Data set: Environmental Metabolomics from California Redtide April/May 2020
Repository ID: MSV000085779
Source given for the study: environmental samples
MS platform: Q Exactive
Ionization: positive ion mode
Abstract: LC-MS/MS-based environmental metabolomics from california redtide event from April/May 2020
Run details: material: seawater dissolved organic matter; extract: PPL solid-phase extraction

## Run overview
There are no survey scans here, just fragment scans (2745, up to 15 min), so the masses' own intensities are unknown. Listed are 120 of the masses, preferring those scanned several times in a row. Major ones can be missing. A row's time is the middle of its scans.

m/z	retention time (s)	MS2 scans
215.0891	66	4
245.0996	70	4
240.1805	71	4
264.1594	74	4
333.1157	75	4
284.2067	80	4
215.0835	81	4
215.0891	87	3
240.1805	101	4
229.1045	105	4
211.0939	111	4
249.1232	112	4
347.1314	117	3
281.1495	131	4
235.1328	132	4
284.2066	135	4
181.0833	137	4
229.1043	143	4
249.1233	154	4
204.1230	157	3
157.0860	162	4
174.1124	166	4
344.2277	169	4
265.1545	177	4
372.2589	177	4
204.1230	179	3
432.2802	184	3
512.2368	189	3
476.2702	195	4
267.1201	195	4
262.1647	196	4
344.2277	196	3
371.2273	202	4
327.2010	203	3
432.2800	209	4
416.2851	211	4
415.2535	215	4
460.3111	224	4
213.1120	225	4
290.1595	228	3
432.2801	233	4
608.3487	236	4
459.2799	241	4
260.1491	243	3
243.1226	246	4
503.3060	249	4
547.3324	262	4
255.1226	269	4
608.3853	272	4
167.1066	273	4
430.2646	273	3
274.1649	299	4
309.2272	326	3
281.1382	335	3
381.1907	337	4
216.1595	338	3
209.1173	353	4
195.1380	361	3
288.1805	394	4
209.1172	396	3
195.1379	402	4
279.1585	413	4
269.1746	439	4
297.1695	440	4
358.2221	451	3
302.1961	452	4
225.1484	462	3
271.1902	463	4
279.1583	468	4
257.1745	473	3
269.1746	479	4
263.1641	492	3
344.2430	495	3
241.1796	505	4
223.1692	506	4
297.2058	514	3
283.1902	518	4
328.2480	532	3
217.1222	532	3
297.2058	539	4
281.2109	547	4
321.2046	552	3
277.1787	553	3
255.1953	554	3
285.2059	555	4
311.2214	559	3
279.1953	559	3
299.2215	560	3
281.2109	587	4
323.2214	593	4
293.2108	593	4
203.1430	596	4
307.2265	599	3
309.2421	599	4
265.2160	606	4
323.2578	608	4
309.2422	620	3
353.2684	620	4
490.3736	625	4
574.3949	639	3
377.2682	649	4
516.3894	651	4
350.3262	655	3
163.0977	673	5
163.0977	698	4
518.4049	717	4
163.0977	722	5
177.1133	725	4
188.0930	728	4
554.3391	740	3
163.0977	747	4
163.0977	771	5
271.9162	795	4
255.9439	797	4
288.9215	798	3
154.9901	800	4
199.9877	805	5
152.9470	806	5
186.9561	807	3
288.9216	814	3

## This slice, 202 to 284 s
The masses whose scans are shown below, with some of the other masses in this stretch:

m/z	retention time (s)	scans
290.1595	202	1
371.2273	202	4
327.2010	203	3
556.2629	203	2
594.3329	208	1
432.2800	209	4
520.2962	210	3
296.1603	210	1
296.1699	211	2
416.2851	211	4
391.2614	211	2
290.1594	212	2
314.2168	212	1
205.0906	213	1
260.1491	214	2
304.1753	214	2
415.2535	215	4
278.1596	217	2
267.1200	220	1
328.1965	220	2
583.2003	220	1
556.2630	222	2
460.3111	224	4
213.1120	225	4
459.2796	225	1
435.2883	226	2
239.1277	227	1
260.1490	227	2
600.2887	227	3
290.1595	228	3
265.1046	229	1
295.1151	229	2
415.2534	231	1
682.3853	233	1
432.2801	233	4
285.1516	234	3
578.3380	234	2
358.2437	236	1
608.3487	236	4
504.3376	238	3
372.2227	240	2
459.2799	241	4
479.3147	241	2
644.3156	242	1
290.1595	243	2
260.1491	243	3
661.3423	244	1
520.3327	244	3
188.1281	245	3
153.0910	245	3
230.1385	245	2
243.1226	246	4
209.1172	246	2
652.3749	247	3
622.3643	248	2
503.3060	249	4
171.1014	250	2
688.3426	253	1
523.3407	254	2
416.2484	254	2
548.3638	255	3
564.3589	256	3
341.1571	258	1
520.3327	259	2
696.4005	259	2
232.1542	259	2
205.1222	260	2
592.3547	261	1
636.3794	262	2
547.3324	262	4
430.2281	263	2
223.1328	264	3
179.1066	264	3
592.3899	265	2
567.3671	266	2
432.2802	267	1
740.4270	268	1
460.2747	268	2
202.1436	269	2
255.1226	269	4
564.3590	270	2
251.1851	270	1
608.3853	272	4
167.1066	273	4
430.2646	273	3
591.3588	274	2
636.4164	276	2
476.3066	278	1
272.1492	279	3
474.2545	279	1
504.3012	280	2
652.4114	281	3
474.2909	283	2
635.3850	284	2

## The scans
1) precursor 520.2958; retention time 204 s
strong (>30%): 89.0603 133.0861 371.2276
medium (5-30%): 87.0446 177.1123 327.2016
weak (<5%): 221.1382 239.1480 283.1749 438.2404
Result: C21H46NO13+; most likely C21H42O13 as [M+NH4]+. No structure assigned. Class: Organooxygen compounds.
Peak assignments:
371.2276 C16H35O9+ loss of C5H11NO4
327.2016 C14H31O8+ loss of C7H15NO5
177.1123 C8H17O4+
89.0603 C4H9O2+
87.0446 C4H7O2+
Chance of each structure for C21H42O13 [M+NH4]+:
OCCOCCOCCOCCOCCOCCOCCOCCOC1OCC(O)C(O)C1O (in silico): 10%
OCCOCCOCCOCCOCCOCCOCCOCCOC1OC(CO)C(O)C1O (in silico): 5%
none of these: 85%

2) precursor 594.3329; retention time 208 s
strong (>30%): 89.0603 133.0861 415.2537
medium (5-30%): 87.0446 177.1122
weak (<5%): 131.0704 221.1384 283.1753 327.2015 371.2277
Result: C24H52NO15+; most likely C24H48O15 as [M+NH4]+. No structure assigned. Class: Organooxygen compounds.
Peak assignments:
415.2537 C18H39O10+ loss of C6H13NO5
177.1122 C8H17O4+
89.0603 C4H9O2+
87.0446 C4H7O2+
Chance of each structure for C24H48O15 [M+NH4]+:
OCCOCCOCCOCCOCCOCCOCCOCCOCCOC1OC(CO)C(O)C(O)C1O (in silico): 21%
none of these: 79%

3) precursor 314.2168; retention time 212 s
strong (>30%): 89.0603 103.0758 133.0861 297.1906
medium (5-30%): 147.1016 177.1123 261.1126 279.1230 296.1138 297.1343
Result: C13H32NO7+; most likely C13H28O7 as [M+NH4]+. No structure assigned.
Peak assignments:
147.1016 C7H15O3+
103.0758 C5H11O2+
89.0603 C4H9O2+
Chance of each structure for C13H28O7 [M+NH4]+:
hexaethylene glycol monomethyl ether, COCCOCCOCCOCCOCCOCCO: 46%
none of these: 54%

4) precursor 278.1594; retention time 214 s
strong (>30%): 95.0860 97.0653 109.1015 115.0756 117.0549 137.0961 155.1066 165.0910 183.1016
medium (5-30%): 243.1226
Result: The ion is C12H24NO6+.
Peak assignments:
243.1226 C12H19O5+ loss of H2O + NH3
183.1016 C10H15O3+
165.0910 C10H13O2+
155.1066 C9H15O2+ loss of C3H9NO4
117.0549 C5H9O3+ loss of C7H15NO3
115.0756 C6H11O2+ loss of C6H13NO4
109.1015 C8H13+ loss of C4H11NO6
97.0653 C6H9O+ loss of C6H15NO5
95.0860 C7H11+ loss of C5H13NO6

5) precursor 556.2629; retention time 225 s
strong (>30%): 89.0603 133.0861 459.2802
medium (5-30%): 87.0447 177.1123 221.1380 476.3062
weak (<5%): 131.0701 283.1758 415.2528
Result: Tentatively O=S(=O)(O)OCCOCCOCCOCCOCCOCCOCCOCCOCCOCCO (C20H42O14S, [M+NH4]+). Class: Organic sulfuric acids and derivatives.
Peak assignments:
459.2802 C20H43O11+ loss of H3NO3S
177.1123 C8H17O4+
131.0701 C6H11O3+
89.0603 C4H9O2+
87.0447 C4H7O2+
Chance of each structure for C20H42O14S [M+NH4]+:
O=S(=O)(O)OCCOCCOCCOCCOCCOCCOCCOCCOCCOCCO: 65%
none of these: 35%

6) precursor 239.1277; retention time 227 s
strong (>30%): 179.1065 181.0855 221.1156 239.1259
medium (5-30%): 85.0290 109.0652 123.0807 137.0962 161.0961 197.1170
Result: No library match. No confident formula. Mass differences fit C2H2O to 197.1170, C2H4O2 to 179.1065. By mass alone: 161.0961 C11H13O+, 109.0652 C7H9O+, 85.0290 C4H5O2+.

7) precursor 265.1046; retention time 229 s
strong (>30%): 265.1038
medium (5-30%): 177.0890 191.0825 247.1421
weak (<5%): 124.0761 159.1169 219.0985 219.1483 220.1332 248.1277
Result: C12H18NaO5+; most likely C12H18O5 as [M+Na]+. No structure assigned.

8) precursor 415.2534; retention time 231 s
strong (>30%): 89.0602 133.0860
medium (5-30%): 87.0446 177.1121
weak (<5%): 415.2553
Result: [M+H]+ of C18H38O10. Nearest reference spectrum Nonaethylene glycol, OCCOCCOCCOCCOCCOCCOCCOCCOCCO; the fit is partial, so an isomer is as likely. Compound class: Organooxygen compounds.
Peak assignments:
415.2553 C18H39O10+ (precursor)
177.1121 C8H17O4+
89.0602 C4H9O2+
87.0446 C4H7O2+

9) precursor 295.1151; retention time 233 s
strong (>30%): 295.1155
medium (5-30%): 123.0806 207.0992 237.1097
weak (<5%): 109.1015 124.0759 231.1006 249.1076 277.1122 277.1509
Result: Best ion formula, uncertain: C13H20NaO6+.
Peak assignments:
295.1155 C13H20NaO6+ (precursor)
237.1097 C11H18NaO4+ loss of C2H2O2
231.1006 C12H16NaO3+ loss of CH2O2 + H2O
207.0992 C10H16NaO3+ loss of C3H4O3
109.1015 C8H13+ loss of C5H7NaO6

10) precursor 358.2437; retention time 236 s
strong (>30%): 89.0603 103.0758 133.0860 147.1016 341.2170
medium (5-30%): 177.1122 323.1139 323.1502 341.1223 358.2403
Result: Tentatively COCCOCCOCCOCCOCCOCCOCCO or a related isomer (C15H32O8, [M+NH4]+). Class: Organooxygen compounds.
Peak assignments:
358.2403 C15H36NO8+ (precursor)
341.2170 C15H33O8+ loss of NH3
177.1122 C8H17O4+
147.1016 C7H15O3+
103.0758 C5H11O2+
89.0603 C4H9O2+
Chance of each structure for C15H32O8 [M+NH4]+:
COCCOCCOCCOCCOCCOCCOCCO: 40%
none of these: 60%

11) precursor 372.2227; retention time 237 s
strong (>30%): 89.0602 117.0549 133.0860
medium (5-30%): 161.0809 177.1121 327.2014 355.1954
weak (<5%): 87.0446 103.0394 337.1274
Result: Likely COC(=O)COCCOCCOCCOCCOCCOCCO (C15H30O9, [M+NH4]+). Class: Carboxylic acids and derivatives.
Peak assignments:
327.2014 C14H31O8+ loss of CH3NO
177.1121 C8H17O4+ loss of C7H17NO5
161.0809 C7H13O4+
117.0549 C5H9O3+
89.0602 C4H9O2+
Chance of each structure for C15H30O9 [M+NH4]+:
COC(=O)COCCOCCOCCOCCOCCOCCO: 73%
O=C(O)CCOCCOCCOCCOCCOCCOCCO: 5%
none of these: 22%

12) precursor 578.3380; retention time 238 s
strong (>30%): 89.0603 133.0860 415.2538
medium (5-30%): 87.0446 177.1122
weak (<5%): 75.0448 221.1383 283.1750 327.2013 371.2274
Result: Best ion formula, uncertain: C24H52NO14+. Class: Organooxygen compounds.
Peak assignments:
415.2538 C18H39O10+ loss of C6H13NO4
177.1122 C8H17O4+
89.0603 C4H9O2+
87.0446 C4H7O2+

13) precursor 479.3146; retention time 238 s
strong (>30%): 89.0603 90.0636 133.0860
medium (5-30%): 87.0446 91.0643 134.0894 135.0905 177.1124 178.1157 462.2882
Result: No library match. No confident formula. By mass alone: 89.0603 C4H9O2+, 87.0446 C4H7O2+. Possible markers: 89.0603 (polyethylene glycol unit).

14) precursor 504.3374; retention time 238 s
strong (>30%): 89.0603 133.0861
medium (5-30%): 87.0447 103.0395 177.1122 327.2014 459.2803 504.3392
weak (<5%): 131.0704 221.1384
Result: Tentatively CCOCCOCCOCCOCCOCCOCCOCCOCCOCCOCCO (C22H46O11, [M+NH4]+). Class: Organooxygen compounds.
Peak assignments:
504.3392 C22H50NO11+ (precursor)
459.2803 C20H43O11+ loss of C2H7N
327.2014 C14H31O8+ loss of C8H19NO3
221.1384 C10H21O5+
177.1122 C8H17O4+
103.0395 C4H7O3+
89.0603 C4H9O2+
87.0447 C4H7O2+
Chance of each structure for C22H46O11 [M+NH4]+:
CCOCCOCCOCCOCCOCCOCCOCCOCCOCCOCCO: 64%
OCCOCCOCCOCCOCCCCOCCOCCOCCOCCOCCO: 3%
none of these: 33%

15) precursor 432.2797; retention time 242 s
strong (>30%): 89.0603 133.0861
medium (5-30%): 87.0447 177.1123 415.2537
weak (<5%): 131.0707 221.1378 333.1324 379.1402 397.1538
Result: Appears at about the same time as scan 8, and together they fit one molecule, C18H38O10, as [M+H]+ there and [M+NH4]+ here. Tentatively Nonaethylene glycol, OCCOCCOCCOCCOCCOCCOCCOCCOCCO (C18H38O10, [M+NH4]+). Class: Organooxygen compounds.
Peak assignments:
415.2537 C18H39O10+ loss of NH3
177.1123 C8H17O4+
89.0603 C4H9O2+
87.0447 C4H7O2+
Chance of each structure for C18H38O10 [M+NH4]+:
Nonaethylene glycol, OCCOCCOCCOCCOCCOCCOCCOCCOCCO: 56%
none of these: 44%

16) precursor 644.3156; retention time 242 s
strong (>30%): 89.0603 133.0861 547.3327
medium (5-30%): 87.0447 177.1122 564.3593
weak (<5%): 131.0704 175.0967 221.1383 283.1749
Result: Tentatively O=S(=O)(O)OCCOCCOCCOCCOCCOCCOCCOCCOCCOCCOCCOCCO (C24H50O16S, [M+NH4]+).
Peak assignments:
547.3327 C24H51O13+ loss of H3NO3S
177.1122 C8H17O4+
89.0603 C4H9O2+
87.0447 C4H7O2+
Chance of each structure for C24H50O16S [M+NH4]+:
O=S(=O)(O)OCCOCCOCCOCCOCCOCCOCCOCCOCCOCCOCCOCCO: 64%
none of these: 36%

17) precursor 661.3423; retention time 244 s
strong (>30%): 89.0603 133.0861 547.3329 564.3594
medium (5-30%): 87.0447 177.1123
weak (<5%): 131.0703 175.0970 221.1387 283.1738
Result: Best ion formula, uncertain: C24H57N2O16S+. This ion alone may not settle the call.
Peak assignments:
177.1123 C8H17O4+
89.0603 C4H9O2+
87.0447 C4H7O2+

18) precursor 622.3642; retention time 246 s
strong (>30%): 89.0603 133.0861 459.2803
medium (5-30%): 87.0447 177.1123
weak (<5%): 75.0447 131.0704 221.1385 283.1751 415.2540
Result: C26H56NO15+; most likely C26H52O15 as [M+NH4]+. No structure assigned. Class: Organooxygen compounds.
Peak assignments:
459.2803 C20H43O11+ loss of C6H13NO4
177.1123 C8H17O4+
89.0603 C4H9O2+
87.0447 C4H7O2+
Chance of each structure for C26H52O15 [M+NH4]+:
CC1OC(OCCOCCOCCOCCOCCOCCOCCOCCOCCOCCO)C(O)C(O)C1O (in silico): 10%
OCCOCCOCCOCCOCCOCCOCCOCCOCCOCCOC1CC(O)C(O)C(CO)O1 (in silico): 3%
none of these: 87%

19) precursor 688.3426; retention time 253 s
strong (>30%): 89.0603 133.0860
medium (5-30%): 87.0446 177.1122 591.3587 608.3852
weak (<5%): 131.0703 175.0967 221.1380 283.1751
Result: Best ion formula, uncertain: C26H58NO17S+.
Peak assignments:
591.3587 C26H55O14+ loss of H3NO3S
177.1122 C8H17O4+
131.0703 C6H11O3+
89.0603 C4H9O2+
87.0446 C4H7O2+
Chance of each structure for C26H54O17S [M+NH4]+:
O=S(=O)(O)OCCOCCOCCOCCOCCOCCOCCOCCOCCOCCOCCOCCOCCO: 49%
none of these: 51%

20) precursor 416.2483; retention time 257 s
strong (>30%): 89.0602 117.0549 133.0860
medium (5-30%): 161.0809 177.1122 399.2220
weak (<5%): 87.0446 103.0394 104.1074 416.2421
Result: Tentatively COC(=O)COCCOCCOCCOCCOCCOCCOCCO or a related isomer (C17H34O10, [M+NH4]+). Class: Carboxylic acids and derivatives.
Peak assignments:
177.1122 C8H17O4+
161.0809 C7H13O4+
117.0549 C5H9O3+
89.0602 C4H9O2+
87.0446 C4H7O2+
Chance of each structure for C17H34O10 [M+NH4]+:
COC(=O)COCCOCCOCCOCCOCCOCCOCCO: 38%
none of these: 62%

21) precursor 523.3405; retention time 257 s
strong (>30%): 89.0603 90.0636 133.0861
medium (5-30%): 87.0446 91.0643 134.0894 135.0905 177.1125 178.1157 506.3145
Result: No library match. No confident formula. By mass alone: 89.0603 C4H9O2+, 87.0446 C4H7O2+. Possible markers: 89.0603 (polyethylene glycol unit).

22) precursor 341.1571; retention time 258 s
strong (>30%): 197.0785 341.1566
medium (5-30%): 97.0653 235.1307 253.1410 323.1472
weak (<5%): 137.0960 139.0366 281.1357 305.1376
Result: C15H26NaO7+; most likely C15H26O7 as [M+Na]+. No structure assigned.
Peak assignments:
341.1566 C15H26NaO7+ (precursor)
323.1472 C15H24NaO6+ loss of H2O
253.1410 C12H22NaO4+ loss of C3H4O3
235.1307 C12H20NaO3+ loss of C3H6O4
197.0785 C8H14NaO4+ loss of C7H12O3
139.0366 C5H8NaO3+
97.0653 C6H9O+

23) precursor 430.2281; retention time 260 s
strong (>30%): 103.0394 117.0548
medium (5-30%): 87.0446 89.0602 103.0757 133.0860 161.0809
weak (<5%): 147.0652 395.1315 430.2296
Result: Likely COC(=O)COCCOCCOCCOCCOCCOCCOCC(=O)O (C17H32O11, [M+NH4]+). Class: Carboxylic acids and derivatives.
Peak assignments:
430.2296 C17H36NO11+ (precursor)
161.0809 C7H13O4+
147.0652 C6H11O4+
117.0548 C5H9O3+
103.0757 C5H11O2+
103.0394 C4H7O3+
89.0602 C4H9O2+
87.0446 C4H7O2+
Chance of each structure for C17H32O11 [M+NH4]+:
COC(=O)COCCOCCOCCOCCOCCOCCOCC(=O)O: 74%
none of these: 26%

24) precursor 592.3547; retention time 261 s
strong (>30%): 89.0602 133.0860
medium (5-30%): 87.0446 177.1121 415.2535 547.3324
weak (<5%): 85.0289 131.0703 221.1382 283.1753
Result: C25H54NO14+; most likely C25H50O14 as [M+NH4]+. No structure assigned. Class: Carboxylic acids and derivatives.
Peak assignments:
547.3324 C24H51O13+ loss of CH3NO
177.1121 C8H17O4+
131.0703 C6H11O3+
89.0602 C4H9O2+
87.0446 C4H7O2+
Chance of each structure for C25H50O14 [M+NH4]+:
O=C(O)CCOCCOCCOCCOCCOCCOCCOCCOCCOCCOCCOCCO: 13%
O=COCCOCCOCCOCCOCCOCCOCCOCCOCCOCCOCCOCCO (in silico): 12%
COC(=O)COCCOCCOCCOCCOCCOCCOCCOCCOCCOCCOCCO: 9%
none of these: 66%

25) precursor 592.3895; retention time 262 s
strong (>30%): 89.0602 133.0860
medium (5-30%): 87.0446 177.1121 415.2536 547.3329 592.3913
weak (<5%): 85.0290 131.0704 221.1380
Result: C26H58NO13+; most likely C26H54O13 as [M+NH4]+. No structure assigned. Class: Organooxygen compounds.
Peak assignments:
592.3913 C26H58NO13+ (precursor)
547.3329 C24H51O13+ loss of C2H7N
177.1121 C8H17O4+
89.0602 C4H9O2+
87.0446 C4H7O2+
Chance of each structure for C26H54O13 [M+NH4]+:
CCOCCOCCOCCOCCOCCOCCOCCOCCOCCOCCOCCOCCO: 43%
OCCOCCOCCOCCOCCOCCCCOCCOCCOCCOCCOCCOCCO: 5%
none of these: 52%

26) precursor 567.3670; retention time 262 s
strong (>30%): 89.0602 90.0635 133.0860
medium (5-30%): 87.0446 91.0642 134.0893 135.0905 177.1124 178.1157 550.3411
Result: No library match. No confident formula. By mass alone: 89.0602 C4H9O2+, 87.0446 C4H7O2+. Possible markers: 89.0602 (polyethylene glycol unit).

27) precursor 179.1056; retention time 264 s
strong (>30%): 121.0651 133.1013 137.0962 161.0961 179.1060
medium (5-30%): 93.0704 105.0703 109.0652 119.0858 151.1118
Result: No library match. No confident formula. Mass differences fit H2O to 161.0961, CO to 151.1118, C2H4O2 to 119.0858. By mass alone: 161.0961 C11H13O+, 151.1118 C10H15O+, 121.0651 C8H9O+, 119.0858 C9H11+, 109.0652 C7H9O+, 105.0703 C8H9+, 93.0704 C7H9+.

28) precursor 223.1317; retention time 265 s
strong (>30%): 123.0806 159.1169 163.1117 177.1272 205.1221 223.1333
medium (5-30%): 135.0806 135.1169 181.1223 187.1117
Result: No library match. No confident formula. Mass differences fit H2O to 205.1221, CH2O2 to 177.1272, C2H4O2 to 163.1117, CH2O2 + H2O to 159.1169. By mass alone: 163.1117 C11H15O+, 159.1169 C12H15+, 135.1169 C10H15+.

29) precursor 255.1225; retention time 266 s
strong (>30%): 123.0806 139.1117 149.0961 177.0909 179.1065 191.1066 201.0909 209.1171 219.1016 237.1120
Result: C13H19O5+; most likely C13H18O5 as [M+H]+. No structure assigned.
Peak assignments:
237.1120 C13H17O4+ loss of H2O
219.1016 C13H15O3+ loss of 2 H2O
209.1171 C12H17O3+ loss of CH2O2
201.0909 C13H13O2+ loss of 3 H2O
191.1066 C12H15O2+ loss of CH2O2 + H2O
179.1065 C11H15O2+ loss of C2H4O3
177.0909 C11H13O2+ loss of C2H6O3
139.1117 C9H15O+ loss of C4H4O4
Chance of each structure for C13H18O5 [M+H]+:
CC12CCC3CCCC4CC(=O)OC(O1)C34OO2: 18%
CC(=O)C(CC(=O)O)C1=C(O)CC(C)(C)CC1=O: 3%
none of these: 79%

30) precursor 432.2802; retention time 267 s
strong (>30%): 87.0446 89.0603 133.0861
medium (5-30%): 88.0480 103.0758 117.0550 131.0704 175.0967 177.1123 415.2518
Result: Likely Nonaethylene glycol, OCCOCCOCCOCCOCCOCCOCCOCCOCCO (C18H38O10, [M+NH4]+). Class: Organooxygen compounds.
Peak assignments:
177.1123 C8H17O4+
175.0967 C8H15O4+
131.0704 C6H11O3+
117.0550 C5H9O3+
103.0758 C5H11O2+
89.0603 C4H9O2+
87.0446 C4H7O2+
Chance of each structure for C18H38O10 [M+NH4]+:
Nonaethylene glycol, OCCOCCOCCOCCOCCOCCOCCOCCOCCO: 75%
none of these: 25%

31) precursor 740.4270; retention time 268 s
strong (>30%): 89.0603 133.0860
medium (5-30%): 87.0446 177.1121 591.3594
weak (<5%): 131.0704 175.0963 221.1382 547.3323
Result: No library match. Formula candidates: C31H66NO18+, score 0.53. Top candidate: [M+NH4]+ of C31H62O18. Under C31H66NO18+: fragments: 591.3594 C26H55O14+, 177.1121 C8H17O4+, 131.0704 C6H11O3+, 89.0603 C4H9O2+, 87.0446 C4H7O2+.

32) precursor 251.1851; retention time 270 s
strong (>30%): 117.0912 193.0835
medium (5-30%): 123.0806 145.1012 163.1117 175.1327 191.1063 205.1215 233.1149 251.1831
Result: C12H27O5+; most likely C12H26O5 as [M+H]+. No structure assigned. Class: Organooxygen compounds.
Peak assignments:
251.1831 C12H27O5+ (precursor)
175.1327 C9H19O3+ loss of C3H8O2
163.1117 C11H15O+
117.0912 C6H13O2+ loss of C6H14O3
Chance of each structure for C12H26O5 [M+H]+:
Tetrapropylene glycol, CC(O)COC(C)COC(C)COC(C)CO: 16%
3-[3-[3-(3-hydroxypropoxy)propoxy]propoxy]propan-1-ol, OCCCOCCCOCCCOCCCO: 7%
CC(O)COC(C)COCC(C)OCC(C)O: 6%
CC(O)COCC(C)OC(C)COCC(C)O: 4%
none of these: 67%

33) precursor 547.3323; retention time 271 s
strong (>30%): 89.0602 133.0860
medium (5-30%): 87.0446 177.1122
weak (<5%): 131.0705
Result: Likely dodecaethylene glycol, OCCOCCOCCOCCOCCOCCOCCOCCOCCOCCOCCOCCO (C24H50O13, [M+H]+). Class: Organooxygen compounds.
Peak assignments:
177.1122 C8H17O4+
89.0602 C4H9O2+
87.0446 C4H7O2+
Chance of each structure for C24H50O13 [M+H]+:
dodecaethylene glycol, OCCOCCOCCOCCOCCOCCOCCOCCOCCOCCOCCOCCO: 84%
none of these: 16%

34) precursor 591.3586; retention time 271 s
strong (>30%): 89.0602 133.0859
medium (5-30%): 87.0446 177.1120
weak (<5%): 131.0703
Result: HO-PEG13-OH, C26H54O14, [M+H]+, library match (level 2). SMILES OCCOCCOCCOCCOCCOCCOCCOCCOCCOCCOCCOCCOCCO.
Peak assignments:
177.1120 C8H17O4+
131.0703 C6H11O3+
89.0602 C4H9O2+
87.0446 C4H7O2+

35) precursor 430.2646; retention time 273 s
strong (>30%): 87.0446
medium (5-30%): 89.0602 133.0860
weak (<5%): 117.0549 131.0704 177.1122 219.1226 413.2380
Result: C18H40NO10+; most likely C18H36O10 as [M+NH4]+. No structure assigned.
Peak assignments:
89.0602 C4H9O2+
87.0446 C4H7O2+
Chance of each structure for C18H36O10 [M+NH4]+:
CC(=O)OCCOCCOCCOCCOCCOCCOCCOCCO (in silico): 19%
OCCOCCOCCOC=COCCOCCOCCOCCOCCO: 4%
none of these: 77%

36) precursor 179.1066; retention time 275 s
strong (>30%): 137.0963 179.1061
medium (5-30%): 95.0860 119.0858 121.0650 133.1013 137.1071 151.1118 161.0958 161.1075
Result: The ion is C11H15O2+. Class: Organooxygen compounds.
Peak assignments:
179.1061 C11H15O2+ (precursor)
161.0958 C11H13O+ loss of H2O
151.1118 C10H15O+ loss of CO
121.0650 C8H9O+ loss of C3H6O
119.0858 C9H11+ loss of C2H4O2
95.0860 C7H11+ loss of C4H4O2

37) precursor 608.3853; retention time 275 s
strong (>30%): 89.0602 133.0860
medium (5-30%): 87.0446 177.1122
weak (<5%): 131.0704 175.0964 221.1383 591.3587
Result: Elutes with scan 34, and together they fit one molecule, C26H54O14, as [M+H]+ there and [M+NH4]+ here. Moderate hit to HO-PEG13-OH, C(COCCOCCOCCOCCOCCO)OCCOCCOCCOCCOCCOCCOCCO; C26H54O14 as [M+NH4]+. The formula is firmer than the structure.
Peak assignments:
221.1383 C10H21O5+
177.1122 C8H17O4+
89.0602 C4H9O2+
87.0446 C4H7O2+

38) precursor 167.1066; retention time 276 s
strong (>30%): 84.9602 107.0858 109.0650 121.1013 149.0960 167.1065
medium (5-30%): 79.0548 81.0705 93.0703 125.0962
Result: The ion is C10H15O2+.
Peak assignments:
167.1065 C10H15O2+ (precursor)
125.0962 C8H13O+ loss of C2H2O
109.0650 C7H9O+ loss of C3H6O
107.0858 C8H11+ loss of C2H4O2
93.0703 C7H9+ loss of C3H6O2
81.0705 C6H9+ loss of C4H6O2
79.0548 C6H7+ loss of C4H8O2

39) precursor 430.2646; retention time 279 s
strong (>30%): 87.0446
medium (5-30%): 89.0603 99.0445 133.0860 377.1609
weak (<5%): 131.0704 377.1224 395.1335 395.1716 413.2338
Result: C18H40NO10+; most likely C18H36O10 as [M+NH4]+. No structure assigned.
Peak assignments:
131.0704 C6H11O3+
99.0445 C5H7O2+
89.0603 C4H9O2+
87.0446 C4H7O2+
Chance of each structure for C18H36O10 [M+NH4]+:
CC(=O)OCCOCCOCCOCCOCCOCCOCCOCCO (in silico): 10%
COC(=O)CCOCCOCCOCCOCCOCCOCCOCCO: 3%
OCCOCCOCCOCCOC=COCCOCCOCCOCCO (in silico): 3%
none of these: 84%

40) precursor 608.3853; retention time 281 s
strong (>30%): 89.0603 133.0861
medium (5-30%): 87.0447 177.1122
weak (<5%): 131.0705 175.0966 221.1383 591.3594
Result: Appears at about the same time as scan 34, and the two masses fit one molecule, C26H54O14, as [M+H]+ there and [M+NH4]+ here. [M+NH4]+ of C26H54O14. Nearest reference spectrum HO-PEG13-OH, C(COCCOCCOCCOCCOCCOCCOCCOCCO)OCCOCCOCCOCCO; the fit is partial, so an isomer is as likely.
Peak assignments:
221.1383 C10H21O5+
177.1122 C8H17O4+
89.0603 C4H9O2+
87.0447 C4H7O2+

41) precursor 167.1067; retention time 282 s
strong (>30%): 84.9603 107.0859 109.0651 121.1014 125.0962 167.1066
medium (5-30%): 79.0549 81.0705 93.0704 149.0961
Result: The ion is C10H15O2+.
Peak assignments:
167.1066 C10H15O2+ (precursor)
125.0962 C8H13O+ loss of C2H2O
109.0651 C7H9O+ loss of C3H6O
107.0859 C8H11+ loss of C2H4O2
93.0704 C7H9+ loss of C3H6O2
81.0705 C6H9+ loss of C4H6O2
79.0549 C6H7+ loss of C4H8O2

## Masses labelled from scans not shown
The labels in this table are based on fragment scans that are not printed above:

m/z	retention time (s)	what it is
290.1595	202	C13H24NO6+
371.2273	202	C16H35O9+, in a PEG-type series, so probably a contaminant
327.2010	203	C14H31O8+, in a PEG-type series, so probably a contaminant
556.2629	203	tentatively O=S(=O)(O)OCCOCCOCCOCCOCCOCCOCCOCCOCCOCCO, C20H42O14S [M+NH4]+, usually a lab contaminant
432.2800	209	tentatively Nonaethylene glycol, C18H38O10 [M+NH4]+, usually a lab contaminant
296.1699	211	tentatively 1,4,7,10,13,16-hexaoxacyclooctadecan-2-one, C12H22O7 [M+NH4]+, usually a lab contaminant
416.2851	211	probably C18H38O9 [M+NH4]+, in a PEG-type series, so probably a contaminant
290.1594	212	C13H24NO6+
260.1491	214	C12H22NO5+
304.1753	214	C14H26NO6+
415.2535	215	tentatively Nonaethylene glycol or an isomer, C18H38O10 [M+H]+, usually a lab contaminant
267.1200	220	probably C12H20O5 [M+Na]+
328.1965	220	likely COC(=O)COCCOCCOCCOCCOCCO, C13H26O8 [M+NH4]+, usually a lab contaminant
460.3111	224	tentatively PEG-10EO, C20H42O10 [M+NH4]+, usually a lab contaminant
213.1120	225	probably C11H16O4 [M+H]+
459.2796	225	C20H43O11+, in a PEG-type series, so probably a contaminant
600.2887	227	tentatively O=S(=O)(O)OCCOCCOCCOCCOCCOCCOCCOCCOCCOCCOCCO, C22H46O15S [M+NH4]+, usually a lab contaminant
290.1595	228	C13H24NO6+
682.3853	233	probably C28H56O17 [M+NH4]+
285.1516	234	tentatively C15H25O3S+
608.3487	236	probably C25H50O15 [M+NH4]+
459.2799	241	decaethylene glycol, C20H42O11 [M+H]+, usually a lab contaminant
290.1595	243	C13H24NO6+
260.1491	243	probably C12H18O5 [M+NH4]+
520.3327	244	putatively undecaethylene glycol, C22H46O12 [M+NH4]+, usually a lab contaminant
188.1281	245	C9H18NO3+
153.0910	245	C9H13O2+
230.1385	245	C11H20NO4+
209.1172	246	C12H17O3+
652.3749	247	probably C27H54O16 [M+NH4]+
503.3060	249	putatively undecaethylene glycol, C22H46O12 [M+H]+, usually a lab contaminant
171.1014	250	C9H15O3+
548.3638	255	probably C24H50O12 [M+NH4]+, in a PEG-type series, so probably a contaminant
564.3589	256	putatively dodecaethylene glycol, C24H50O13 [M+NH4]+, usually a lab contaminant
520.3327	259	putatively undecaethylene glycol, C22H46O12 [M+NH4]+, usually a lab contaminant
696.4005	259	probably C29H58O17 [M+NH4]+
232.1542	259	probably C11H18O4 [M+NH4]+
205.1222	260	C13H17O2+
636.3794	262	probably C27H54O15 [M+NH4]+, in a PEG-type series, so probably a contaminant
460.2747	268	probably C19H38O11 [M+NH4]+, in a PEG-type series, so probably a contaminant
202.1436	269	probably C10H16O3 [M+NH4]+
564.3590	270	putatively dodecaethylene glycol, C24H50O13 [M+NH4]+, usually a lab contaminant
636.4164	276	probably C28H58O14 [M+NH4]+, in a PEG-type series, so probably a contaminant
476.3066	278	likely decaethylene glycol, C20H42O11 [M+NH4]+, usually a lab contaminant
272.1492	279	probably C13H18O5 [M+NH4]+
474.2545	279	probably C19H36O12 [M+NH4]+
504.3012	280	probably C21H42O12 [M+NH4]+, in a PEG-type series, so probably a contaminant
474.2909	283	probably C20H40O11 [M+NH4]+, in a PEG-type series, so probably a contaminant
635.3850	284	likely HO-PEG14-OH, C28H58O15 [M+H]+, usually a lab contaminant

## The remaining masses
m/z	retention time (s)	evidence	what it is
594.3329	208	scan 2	probably C24H48O15 [M+NH4]+
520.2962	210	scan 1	probably C21H42O13 [M+NH4]+
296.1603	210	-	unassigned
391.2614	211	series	probably an ethoxylated polymer, in a series 44.026 Da apart in neutral mass
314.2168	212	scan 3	probably C13H28O7 [M+NH4]+
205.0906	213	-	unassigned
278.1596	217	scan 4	C12H24NO6+
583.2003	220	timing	probably [M+2Na-H]+ of the molecule that gives 556.2630 (tentatively O=S(=O)(O)OCCOCCOCCOCCOCCOCCOCCOCCOCCOCCO), usually a lab contaminant
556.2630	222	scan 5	tentatively O=S(=O)(O)OCCOCCOCCOCCOCCOCCOCCOCCOCCOCCO, C20H42O14S [M+NH4]+, usually a lab contaminant
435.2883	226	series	probably an ethoxylated polymer, in a series 44.026 Da apart in neutral mass
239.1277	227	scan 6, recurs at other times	unassigned (perhaps background, or a peak's tail)
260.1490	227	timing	probably [M+NH4]+ of the molecule that gives 265.1046 (C12H18O5)
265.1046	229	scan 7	probably C12H18O5 [M+Na]+
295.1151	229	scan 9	tentatively C13H20NaO6+
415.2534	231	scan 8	tentatively Nonaethylene glycol or an isomer, C18H38O10 [M+H]+, usually a lab contaminant
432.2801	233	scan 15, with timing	probably [M+NH4]+ of the molecule that gives 415.2534 (tentatively Nonaethylene glycol or an isomer), usually a lab contaminant
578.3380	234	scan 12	tentatively C24H52NO14+
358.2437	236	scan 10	tentatively COCCOCCOCCOCCOCCOCCOCCO or an isomer, C15H32O8 [M+NH4]+, usually a lab contaminant
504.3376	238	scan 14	tentatively CCOCCOCCOCCOCCOCCOCCOCCOCCOCCOCCO, C22H46O11 [M+NH4]+, usually a lab contaminant
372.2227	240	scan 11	likely COC(=O)COCCOCCOCCOCCOCCOCCO, C15H30O9 [M+NH4]+, usually a lab contaminant
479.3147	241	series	probably an ethoxylated polymer, in a series 44.026 Da apart in neutral mass
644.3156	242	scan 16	tentatively O=S(=O)(O)OCCOCCOCCOCCOCCOCCOCCOCCOCCOCCOCCOCCO, C24H50O16S [M+NH4]+, usually a lab contaminant
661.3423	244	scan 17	tentatively C24H57N2O16S+
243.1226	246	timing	probably [M+H]+ of the molecule that gives 260.1491 (C12H18O5)
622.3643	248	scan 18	probably C26H52O15 [M+NH4]+
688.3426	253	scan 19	tentatively C26H58NO17S+, in a PEG-type series, so probably a contaminant
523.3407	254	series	probably an ethoxylated polymer, in a series 44.026 Da apart in neutral mass
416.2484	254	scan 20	tentatively COC(=O)COCCOCCOCCOCCOCCOCCOCCO or an isomer, C17H34O10 [M+NH4]+, usually a lab contaminant
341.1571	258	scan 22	probably C15H26O7 [M+Na]+
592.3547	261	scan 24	probably C25H50O14 [M+NH4]+, in a PEG-type series, so probably a contaminant
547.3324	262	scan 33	likely dodecaethylene glycol, C24H50O13 [M+H]+, usually a lab contaminant
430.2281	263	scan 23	likely COC(=O)COCCOCCOCCOCCOCCOCCOCC(=O)O, C17H32O11 [M+NH4]+, usually a lab contaminant
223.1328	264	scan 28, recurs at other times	unassigned (perhaps background, or a peak's tail)
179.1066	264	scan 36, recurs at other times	C11H15O2+ (perhaps background, or a peak's tail)
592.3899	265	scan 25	probably C26H54O13 [M+NH4]+, in a PEG-type series, so probably a contaminant
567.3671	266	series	probably an ethoxylated polymer, in a series 44.026 Da apart in neutral mass
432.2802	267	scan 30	likely Nonaethylene glycol, C18H38O10 [M+NH4]+, usually a lab contaminant
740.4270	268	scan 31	unassigned
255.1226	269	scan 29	probably C13H18O5 [M+H]+
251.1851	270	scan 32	probably C12H26O5 [M+H]+
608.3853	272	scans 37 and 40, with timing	probably [M+NH4]+ of the molecule that gives 591.3588 (putatively HO-PEG13-OH), usually a lab contaminant
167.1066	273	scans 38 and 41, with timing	probably [M+H-H2O]+ of the molecule that gives 202.1436 (C10H16O3)
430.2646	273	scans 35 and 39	probably C18H36O10 [M+NH4]+, in a PEG-type series, so probably a contaminant
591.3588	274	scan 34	putatively HO-PEG13-OH, C26H54O14 [M+H]+, usually a lab contaminant
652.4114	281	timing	probably [M+NH4]+ of the molecule that gives 635.3850 (likely HO-PEG14-OH), usually a lab contaminant

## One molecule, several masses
- At 222 s, 2 masses probably come from one molecule, tentatively O=S(=O)(O)OCCOCCOCCOCCOCCOCCOCCOCCOCCOCCO (C20H42O14S), usually a lab contaminant: 556.2630 [M+NH4]+ and 583.2003 [M+2Na-H]+.
- At 229 s, 2 masses probably come from one molecule, C12H18O5: 265.1046 [M+Na]+ and 260.1490 [M+NH4]+.
- At 231 s, 2 masses probably come from one molecule, tentatively Nonaethylene glycol or an isomer (C18H38O10), usually a lab contaminant: 415.2534 [M+H]+ and 432.2801 [M+NH4]+.
- At 243 s, 2 masses probably come from one molecule, C12H18O5: 260.1491 [M+NH4]+ and 243.1226 [M+H]+.
- At 269 s, 2 masses probably come from one molecule, C10H16O3: 202.1436 [M+NH4]+ and 167.1066 [M+H-H2O]+.
- At 274 s, 2 masses probably come from one molecule, putatively HO-PEG13-OH (C26H54O14), usually a lab contaminant: 591.3588 [M+H]+ and 608.3853 [M+NH4]+.
- At 284 s, 2 masses probably come from one molecule, likely HO-PEG14-OH (C28H58O15), usually a lab contaminant: 635.3850 [M+H]+ and 652.4114 [M+NH4]+.